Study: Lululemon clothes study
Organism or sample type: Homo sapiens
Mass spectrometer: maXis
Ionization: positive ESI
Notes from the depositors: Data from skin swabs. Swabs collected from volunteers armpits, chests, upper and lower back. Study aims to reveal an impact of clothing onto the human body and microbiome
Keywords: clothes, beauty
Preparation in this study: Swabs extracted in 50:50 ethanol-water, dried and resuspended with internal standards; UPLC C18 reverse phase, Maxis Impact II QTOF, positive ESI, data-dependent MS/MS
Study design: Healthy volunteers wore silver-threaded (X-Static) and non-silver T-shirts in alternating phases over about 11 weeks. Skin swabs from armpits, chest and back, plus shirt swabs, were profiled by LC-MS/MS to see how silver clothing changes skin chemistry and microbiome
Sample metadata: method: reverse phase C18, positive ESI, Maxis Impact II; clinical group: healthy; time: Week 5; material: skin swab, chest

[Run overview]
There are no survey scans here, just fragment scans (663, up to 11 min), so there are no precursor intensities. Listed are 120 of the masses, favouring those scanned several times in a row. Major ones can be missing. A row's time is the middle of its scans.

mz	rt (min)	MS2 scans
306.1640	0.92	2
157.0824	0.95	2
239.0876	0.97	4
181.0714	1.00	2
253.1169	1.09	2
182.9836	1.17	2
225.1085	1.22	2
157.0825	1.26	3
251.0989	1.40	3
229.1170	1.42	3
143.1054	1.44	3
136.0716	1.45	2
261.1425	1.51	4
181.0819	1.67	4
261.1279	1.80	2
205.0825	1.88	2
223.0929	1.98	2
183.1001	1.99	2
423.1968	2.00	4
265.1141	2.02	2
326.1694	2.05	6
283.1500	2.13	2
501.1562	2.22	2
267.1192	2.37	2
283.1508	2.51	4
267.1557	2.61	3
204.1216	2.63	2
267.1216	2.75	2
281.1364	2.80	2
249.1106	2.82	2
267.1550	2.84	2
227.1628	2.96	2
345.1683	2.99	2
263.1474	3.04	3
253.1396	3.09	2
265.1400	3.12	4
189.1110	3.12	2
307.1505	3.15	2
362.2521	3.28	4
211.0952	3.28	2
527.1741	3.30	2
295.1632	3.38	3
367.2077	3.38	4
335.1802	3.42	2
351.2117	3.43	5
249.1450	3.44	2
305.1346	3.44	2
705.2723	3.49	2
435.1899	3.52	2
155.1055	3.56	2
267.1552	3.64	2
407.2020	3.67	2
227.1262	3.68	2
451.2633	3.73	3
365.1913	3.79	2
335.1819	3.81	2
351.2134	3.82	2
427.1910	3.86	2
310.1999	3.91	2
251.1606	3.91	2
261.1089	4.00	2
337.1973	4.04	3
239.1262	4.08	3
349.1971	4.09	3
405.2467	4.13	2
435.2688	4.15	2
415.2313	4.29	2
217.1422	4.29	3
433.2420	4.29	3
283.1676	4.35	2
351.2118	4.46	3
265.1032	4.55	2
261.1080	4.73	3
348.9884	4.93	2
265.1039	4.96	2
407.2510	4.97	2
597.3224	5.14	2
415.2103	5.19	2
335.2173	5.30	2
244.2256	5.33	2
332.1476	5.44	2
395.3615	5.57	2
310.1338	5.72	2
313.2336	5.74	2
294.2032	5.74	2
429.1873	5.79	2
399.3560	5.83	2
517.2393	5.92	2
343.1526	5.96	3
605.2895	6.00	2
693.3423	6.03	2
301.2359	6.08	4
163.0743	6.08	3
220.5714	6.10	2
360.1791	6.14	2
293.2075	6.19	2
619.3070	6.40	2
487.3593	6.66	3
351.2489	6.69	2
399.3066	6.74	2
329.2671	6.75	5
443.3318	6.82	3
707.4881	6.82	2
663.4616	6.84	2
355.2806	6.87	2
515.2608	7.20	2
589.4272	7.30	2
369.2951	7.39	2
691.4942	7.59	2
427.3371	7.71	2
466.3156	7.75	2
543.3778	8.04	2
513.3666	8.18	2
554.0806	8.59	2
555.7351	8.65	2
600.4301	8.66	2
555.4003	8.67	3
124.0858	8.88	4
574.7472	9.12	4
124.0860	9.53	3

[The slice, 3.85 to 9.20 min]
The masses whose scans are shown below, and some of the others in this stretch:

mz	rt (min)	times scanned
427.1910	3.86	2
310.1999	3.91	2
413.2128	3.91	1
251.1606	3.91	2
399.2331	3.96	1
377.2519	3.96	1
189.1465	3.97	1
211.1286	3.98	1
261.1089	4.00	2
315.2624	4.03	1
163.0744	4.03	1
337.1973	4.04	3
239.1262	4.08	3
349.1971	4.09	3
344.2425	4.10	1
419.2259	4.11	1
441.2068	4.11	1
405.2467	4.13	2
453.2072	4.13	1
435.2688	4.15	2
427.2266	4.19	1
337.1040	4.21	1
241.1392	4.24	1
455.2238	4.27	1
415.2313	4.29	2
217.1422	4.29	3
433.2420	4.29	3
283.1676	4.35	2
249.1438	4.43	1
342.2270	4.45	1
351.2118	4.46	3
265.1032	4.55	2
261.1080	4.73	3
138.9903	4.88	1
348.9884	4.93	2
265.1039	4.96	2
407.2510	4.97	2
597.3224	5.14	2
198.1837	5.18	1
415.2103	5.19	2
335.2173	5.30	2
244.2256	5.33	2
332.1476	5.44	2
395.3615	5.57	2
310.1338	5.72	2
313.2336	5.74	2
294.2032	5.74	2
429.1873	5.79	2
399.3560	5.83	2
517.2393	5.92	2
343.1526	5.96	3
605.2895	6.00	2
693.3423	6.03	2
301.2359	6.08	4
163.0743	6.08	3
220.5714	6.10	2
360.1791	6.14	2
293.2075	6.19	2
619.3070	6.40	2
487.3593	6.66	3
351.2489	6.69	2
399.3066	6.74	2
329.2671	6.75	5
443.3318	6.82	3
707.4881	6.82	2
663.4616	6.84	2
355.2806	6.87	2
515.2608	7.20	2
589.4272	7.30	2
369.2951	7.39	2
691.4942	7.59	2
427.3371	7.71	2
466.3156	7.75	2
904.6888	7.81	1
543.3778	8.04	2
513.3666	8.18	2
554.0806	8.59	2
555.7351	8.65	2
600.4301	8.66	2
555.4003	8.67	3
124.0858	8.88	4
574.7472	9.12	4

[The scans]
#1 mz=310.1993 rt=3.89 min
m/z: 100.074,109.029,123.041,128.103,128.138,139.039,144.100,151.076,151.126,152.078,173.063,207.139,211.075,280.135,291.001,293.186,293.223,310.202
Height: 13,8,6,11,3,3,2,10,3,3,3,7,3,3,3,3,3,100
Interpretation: Best ion formula, uncertain: C17H28NO4+.

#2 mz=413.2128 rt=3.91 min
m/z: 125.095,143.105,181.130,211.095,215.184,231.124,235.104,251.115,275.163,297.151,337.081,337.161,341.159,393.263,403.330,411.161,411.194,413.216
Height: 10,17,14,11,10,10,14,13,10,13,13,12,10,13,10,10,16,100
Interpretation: Ion formula C19H34NaO8+; adduct and structure open. This ion alone may not settle the call.

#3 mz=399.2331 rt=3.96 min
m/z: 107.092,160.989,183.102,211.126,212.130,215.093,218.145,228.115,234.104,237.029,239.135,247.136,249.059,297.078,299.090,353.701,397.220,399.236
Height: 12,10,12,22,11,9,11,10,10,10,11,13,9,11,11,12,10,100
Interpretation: Best ion formula, uncertain: C19H36NaO7+. This ion alone may not settle the call. Some main peaks are unassigned, so the spectrum may be mixed.

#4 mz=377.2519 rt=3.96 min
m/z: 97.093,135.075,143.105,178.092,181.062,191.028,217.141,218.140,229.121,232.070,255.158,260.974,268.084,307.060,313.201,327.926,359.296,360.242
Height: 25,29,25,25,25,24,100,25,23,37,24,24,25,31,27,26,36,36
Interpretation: Ion formula C19H37O7+; adduct and structure open. A better scan would help confirm this. Some main peaks are unassigned, so the spectrum may be mixed.

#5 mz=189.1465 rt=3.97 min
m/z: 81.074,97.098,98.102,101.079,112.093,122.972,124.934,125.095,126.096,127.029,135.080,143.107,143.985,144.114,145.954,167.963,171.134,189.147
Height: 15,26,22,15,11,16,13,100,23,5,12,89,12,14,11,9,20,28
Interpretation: Ion C10H21O3+, likely [M+H]+ of C10H20O3; structure open. (p = 0.92). Likely class: Fatty Acyls. A better scan would help confirm this.
Ranked candidates for C10H20O3 [M+H]+:
- ethyl 8-hydroxyoctanoate, CCOC(=O)CCCCCCCO 40%
- r-ethyl-3-hydroxyoctanoate, CCCCCC(O)CC(=O)OCC 3%
- not listed 57%

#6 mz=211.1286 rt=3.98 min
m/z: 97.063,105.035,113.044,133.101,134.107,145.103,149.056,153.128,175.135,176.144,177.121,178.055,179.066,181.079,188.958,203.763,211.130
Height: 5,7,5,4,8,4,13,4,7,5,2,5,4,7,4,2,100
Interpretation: Comes out with scan 5, and together they fit one molecule, C10H20O3, as [M+H]+ there and [M+Na]+ here. The ion is then C10H20NaO3+.

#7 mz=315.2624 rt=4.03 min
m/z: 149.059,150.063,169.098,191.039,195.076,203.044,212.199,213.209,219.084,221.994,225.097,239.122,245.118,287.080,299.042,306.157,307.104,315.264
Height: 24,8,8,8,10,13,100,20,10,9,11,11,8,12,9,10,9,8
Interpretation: Ion formula C17H35N2O3+; adduct and structure open. A better scan would help confirm this. (p = 0.94).
Ranked candidates for C17H34N2O3 [M+H]+:
- 2-[3-(decanoylamino)propyl-dimethylazaniumyl]acetate, CCCCCCCCCC(=O)NCCC[N+](C)(C)CC(=O)[O-] 43%
- not listed 57%

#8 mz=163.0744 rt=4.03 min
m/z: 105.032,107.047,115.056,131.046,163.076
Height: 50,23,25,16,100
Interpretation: Best ion formula, uncertain: C10H11O2+.

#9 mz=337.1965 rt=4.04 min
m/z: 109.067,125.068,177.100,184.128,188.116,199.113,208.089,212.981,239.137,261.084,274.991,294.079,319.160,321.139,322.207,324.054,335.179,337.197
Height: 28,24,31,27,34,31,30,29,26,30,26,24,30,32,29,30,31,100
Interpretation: Best ion formula, uncertain: C15H25N6O3+. A better scan would help confirm this.

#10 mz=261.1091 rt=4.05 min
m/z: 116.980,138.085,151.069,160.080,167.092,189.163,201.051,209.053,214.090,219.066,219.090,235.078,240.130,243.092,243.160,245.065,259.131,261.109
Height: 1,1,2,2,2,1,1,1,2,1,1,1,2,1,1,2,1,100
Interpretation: Best ion formula, uncertain: C13H18NaO4+. This ion alone may not settle the call.

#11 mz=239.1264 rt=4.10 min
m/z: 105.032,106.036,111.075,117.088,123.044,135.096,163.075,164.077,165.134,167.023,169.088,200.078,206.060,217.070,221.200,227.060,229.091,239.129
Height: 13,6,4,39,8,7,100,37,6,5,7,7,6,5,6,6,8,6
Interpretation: Ion C13H19O4+, likely [M+H]+ of C13H18O4; structure open. A better scan would help confirm this. (p = 0.87).
Ranked candidates for C13H18O4 [M+H]+:
- 1-(2-hydroxypropoxy)propan-2-yl benzoate, CC(O)COCC(C)OC(=O)c1ccccc1 30%
- 1-(1-hydroxypropan-2-yloxy)propan-2-yl benzoate, CC(CO)OCC(C)OC(=O)c1ccccc1 10%
- not listed 60%

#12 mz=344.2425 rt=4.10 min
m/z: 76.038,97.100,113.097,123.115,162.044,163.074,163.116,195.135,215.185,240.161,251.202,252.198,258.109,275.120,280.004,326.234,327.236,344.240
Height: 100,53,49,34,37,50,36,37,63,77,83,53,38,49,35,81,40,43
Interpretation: Precursor loses H2O to 326.234. Best ion formula, uncertain: C18H34NO5+. Some main peaks are unassigned, so the spectrum may be mixed.

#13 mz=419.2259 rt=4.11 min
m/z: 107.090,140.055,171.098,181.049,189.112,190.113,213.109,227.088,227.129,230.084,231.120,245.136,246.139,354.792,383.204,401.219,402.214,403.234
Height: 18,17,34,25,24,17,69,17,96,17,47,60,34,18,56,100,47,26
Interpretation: Precursor loses H2O to 401.219, 2 H2O to 383.204. Best ion formula, uncertain: C20H35O9+. A better scan would help confirm this.

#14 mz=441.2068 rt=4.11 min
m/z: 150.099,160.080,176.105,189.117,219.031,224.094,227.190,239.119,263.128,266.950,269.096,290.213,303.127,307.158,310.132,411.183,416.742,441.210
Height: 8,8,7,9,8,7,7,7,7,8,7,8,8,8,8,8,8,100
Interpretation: Ion formula C20H34NaO9+; adduct and structure open. This ion alone may not settle the call.

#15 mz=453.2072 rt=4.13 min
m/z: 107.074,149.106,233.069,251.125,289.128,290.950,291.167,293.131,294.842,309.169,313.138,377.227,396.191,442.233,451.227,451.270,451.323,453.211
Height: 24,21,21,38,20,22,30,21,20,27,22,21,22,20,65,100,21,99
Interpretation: Best ion formula, uncertain: C21H34NaO9+. This ion alone may not settle the call.

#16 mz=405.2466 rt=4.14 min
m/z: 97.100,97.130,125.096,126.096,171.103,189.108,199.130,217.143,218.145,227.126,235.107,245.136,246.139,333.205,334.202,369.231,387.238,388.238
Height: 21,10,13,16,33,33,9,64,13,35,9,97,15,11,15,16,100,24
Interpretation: Precursor loses H2O to 387.238. Best ion formula, uncertain: C20H37O8+.

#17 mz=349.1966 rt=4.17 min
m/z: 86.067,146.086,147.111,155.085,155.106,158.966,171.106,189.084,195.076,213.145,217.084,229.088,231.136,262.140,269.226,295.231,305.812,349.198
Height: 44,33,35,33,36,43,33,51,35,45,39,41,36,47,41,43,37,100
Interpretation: Best ion formula, uncertain: C20H29O5+. A better scan would help confirm this. Some main peaks are unassigned, so the spectrum may be mixed.

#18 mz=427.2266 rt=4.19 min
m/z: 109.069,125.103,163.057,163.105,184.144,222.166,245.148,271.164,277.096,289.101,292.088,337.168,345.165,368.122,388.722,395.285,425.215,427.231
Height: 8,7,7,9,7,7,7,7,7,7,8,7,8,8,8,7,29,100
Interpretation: Best ion formula, uncertain: C21H34F2NaO5+. This ion alone may not settle the call.

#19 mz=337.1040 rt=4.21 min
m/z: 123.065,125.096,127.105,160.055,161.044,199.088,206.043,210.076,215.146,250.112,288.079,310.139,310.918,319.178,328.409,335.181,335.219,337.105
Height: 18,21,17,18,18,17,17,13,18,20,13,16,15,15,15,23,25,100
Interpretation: Best ion formula, uncertain: C18H18NaO5+. This ion alone may not settle the call.

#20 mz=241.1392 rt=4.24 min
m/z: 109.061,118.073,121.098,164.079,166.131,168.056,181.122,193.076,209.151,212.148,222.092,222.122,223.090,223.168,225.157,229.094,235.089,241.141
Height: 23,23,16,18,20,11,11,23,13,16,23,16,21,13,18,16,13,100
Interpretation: Ion formula C11H22NaO4+; adduct and structure open. This ion alone may not settle the call.

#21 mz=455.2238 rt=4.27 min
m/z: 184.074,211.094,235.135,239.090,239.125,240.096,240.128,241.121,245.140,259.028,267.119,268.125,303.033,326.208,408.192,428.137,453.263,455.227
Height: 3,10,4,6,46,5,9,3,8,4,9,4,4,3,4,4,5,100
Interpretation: Best ion formula, uncertain: C21H36NaO9+.

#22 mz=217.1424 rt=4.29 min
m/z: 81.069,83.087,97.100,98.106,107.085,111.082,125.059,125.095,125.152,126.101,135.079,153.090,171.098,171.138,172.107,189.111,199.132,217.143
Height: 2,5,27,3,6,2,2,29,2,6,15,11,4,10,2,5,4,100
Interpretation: Precursor loses H2O to 199.132, C2H4 to 189.111, CH2O2 to 171.138. Tentatively azelaic acid monoethyl ester, CCOC(=O)CCCCCCCC(=O)O (C11H20O4, [M+H]+). (p = 0.53).
Ranked candidates for C11H20O4 [M+H]+:
- azelaic acid monoethyl ester, CCOC(=O)CCCCCCCC(=O)O 53%
- Undecanedioic acid, O=C(O)CCCCCCCCCC(=O)O 3%
- not listed 44%

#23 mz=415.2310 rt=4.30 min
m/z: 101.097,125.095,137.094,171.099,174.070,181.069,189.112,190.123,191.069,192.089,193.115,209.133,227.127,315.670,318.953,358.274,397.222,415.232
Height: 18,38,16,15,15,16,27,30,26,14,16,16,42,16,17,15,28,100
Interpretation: Precursor loses H2O to 397.222. Ion formula C21H35O8+; adduct and structure open. A better scan would help confirm this.

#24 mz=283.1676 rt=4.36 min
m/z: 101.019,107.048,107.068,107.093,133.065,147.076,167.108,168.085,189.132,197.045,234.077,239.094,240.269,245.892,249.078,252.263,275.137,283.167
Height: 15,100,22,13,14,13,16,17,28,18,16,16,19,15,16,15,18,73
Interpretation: Ion formula C19H23O2+; adduct and structure open. A better scan would help confirm this. Some main peaks are unassigned, so the spectrum may be mixed.

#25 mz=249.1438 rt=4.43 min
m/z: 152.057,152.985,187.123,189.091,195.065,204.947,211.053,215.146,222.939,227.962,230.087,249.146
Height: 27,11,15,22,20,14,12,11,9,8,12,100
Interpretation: Ion formula C13H22NaO3+; adduct and structure open. This ion alone may not settle the call. Some main peaks are unassigned, so the spectrum may be mixed.

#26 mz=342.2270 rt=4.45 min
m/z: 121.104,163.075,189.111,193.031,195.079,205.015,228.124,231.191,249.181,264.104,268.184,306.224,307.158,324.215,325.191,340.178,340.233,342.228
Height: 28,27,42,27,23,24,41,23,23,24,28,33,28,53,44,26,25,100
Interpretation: Precursor loses H2O to 324.215. Best ion formula, uncertain: C18H32NO5+. Some main peaks are unassigned, so the spectrum may be mixed.

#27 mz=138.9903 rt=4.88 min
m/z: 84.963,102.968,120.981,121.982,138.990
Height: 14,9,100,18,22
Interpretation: Probably not a sample metabolite as such: calcium adduct ion, CaCH7O5+. (p = 0.79)

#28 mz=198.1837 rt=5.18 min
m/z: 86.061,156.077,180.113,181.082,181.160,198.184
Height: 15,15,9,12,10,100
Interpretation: Best ion formula, uncertain: C12H24NO+.

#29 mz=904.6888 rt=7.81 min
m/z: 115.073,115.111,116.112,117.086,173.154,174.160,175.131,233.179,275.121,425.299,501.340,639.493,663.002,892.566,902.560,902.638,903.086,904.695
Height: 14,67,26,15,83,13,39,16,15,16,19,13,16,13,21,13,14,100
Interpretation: Unassigned.

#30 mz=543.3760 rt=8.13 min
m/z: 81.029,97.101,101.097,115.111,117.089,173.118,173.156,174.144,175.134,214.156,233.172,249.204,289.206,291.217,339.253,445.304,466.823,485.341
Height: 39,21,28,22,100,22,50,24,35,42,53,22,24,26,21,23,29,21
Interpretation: Low-mass fragments fit 173.156 C10H21O2+, 97.101 C7H13+.

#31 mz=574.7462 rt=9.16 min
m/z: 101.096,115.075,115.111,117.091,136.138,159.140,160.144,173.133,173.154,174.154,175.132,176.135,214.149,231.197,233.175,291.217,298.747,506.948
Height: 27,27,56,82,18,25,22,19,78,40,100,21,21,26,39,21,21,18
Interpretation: Low-mass fragments fit 160.144 C7H18N3O+, 159.140 C9H19O2+.

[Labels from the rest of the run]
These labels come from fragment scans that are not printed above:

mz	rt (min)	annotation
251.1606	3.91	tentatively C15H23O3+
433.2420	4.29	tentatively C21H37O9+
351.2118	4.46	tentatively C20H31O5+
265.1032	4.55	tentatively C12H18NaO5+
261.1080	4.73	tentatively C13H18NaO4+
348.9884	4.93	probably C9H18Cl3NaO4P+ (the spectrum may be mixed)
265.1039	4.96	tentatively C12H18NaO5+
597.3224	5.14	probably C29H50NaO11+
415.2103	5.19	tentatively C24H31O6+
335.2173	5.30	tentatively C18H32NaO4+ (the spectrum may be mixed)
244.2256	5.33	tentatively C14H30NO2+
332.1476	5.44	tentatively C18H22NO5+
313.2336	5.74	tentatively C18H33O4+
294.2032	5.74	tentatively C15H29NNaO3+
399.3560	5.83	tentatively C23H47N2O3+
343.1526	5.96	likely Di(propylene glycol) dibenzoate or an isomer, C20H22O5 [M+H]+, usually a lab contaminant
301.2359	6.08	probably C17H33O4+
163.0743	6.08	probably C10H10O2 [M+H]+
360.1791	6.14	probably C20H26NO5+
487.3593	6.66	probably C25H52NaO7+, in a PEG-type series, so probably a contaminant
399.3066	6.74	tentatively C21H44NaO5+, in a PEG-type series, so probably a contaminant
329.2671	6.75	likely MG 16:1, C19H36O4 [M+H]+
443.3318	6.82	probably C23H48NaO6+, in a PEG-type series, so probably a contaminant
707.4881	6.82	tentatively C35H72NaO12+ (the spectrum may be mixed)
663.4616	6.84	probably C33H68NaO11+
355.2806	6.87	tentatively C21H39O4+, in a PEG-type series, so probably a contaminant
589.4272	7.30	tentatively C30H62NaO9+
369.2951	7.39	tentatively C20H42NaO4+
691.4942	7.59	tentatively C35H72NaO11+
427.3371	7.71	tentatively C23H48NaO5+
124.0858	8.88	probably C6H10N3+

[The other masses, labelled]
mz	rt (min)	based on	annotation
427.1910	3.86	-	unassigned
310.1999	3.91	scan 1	tentatively C17H28NO4+
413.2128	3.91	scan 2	probably C19H34NaO8+
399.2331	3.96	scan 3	tentatively C19H36NaO7+ (the spectrum may be mixed)
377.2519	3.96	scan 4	probably C19H37O7+ (the spectrum may be mixed)
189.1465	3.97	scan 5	probably C10H20O3 [M+H]+
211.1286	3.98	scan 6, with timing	probably [M+Na]+ of the molecule that gives 189.1465 (C10H20O3)
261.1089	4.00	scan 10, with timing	probably [M+Na]+ of the molecule that gives 239.1262 (C13H18O4)
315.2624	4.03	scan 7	probably C17H35N2O3+
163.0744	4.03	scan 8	tentatively C10H11O2+
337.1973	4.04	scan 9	tentatively C15H25N6O3+
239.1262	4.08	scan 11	probably C13H18O4 [M+H]+
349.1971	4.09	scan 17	tentatively C20H29O5+ (the spectrum may be mixed)
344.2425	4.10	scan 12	tentatively C18H34NO5+ (the spectrum may be mixed)
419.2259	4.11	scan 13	tentatively C20H35O9+
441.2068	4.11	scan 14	probably C20H34NaO9+
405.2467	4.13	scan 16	tentatively C20H37O8+
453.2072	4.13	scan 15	tentatively C21H34NaO9+
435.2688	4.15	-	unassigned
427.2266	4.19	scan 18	tentatively C21H34F2NaO5+
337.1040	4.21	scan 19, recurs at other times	tentatively C18H18NaO5+ (perhaps background, or a peak's tail)
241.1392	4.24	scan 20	probably C11H22NaO4+
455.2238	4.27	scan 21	tentatively C21H36NaO9+
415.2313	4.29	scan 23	probably C21H35O8+
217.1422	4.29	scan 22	tentatively azelaic acid monoethyl ester, C11H20O4 [M+H]+
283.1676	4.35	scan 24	probably C19H23O2+ (the spectrum may be mixed)
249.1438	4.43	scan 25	probably C13H22NaO3+ (the spectrum may be mixed)
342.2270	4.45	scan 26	tentatively C18H32NO5+ (the spectrum may be mixed)
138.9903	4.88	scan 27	probably a calcium adduct ion
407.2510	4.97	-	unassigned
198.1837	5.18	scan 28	tentatively C12H24NO+
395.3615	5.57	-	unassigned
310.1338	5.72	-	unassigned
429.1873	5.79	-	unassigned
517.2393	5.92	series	probably a PEG-type polymer or detergent, one of a series 44.026 Da apart in neutral mass
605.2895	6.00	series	probably a PEG-type polymer or detergent, one of a series 44.026 Da apart in neutral mass
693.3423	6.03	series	probably a PEG-type polymer or detergent, one of a series 44.026 Da apart in neutral mass
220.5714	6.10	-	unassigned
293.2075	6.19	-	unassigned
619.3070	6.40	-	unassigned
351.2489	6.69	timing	probably [M+Na]+ of the molecule that gives 329.2671 (likely MG 16:1)
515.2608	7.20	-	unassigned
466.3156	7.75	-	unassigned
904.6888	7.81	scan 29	unassigned
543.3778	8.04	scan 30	unassigned
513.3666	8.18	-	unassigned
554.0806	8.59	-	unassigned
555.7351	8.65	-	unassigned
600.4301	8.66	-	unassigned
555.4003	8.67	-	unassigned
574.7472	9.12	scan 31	unassigned

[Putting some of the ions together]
- At 3.97 min, 2 masses probably come from one molecule, C10H20O3: 189.1465 [M+H]+ and 211.1286 [M+Na]+.
- At 4.08 min, 2 masses probably come from one molecule, C13H18O4: 239.1262 [M+H]+ and 261.1089 [M+Na]+.
- At 6.75 min, 2 masses probably come from one molecule, likely MG 16:1 (C19H36O4): 329.2671 [M+H]+ and 351.2489 [M+Na]+.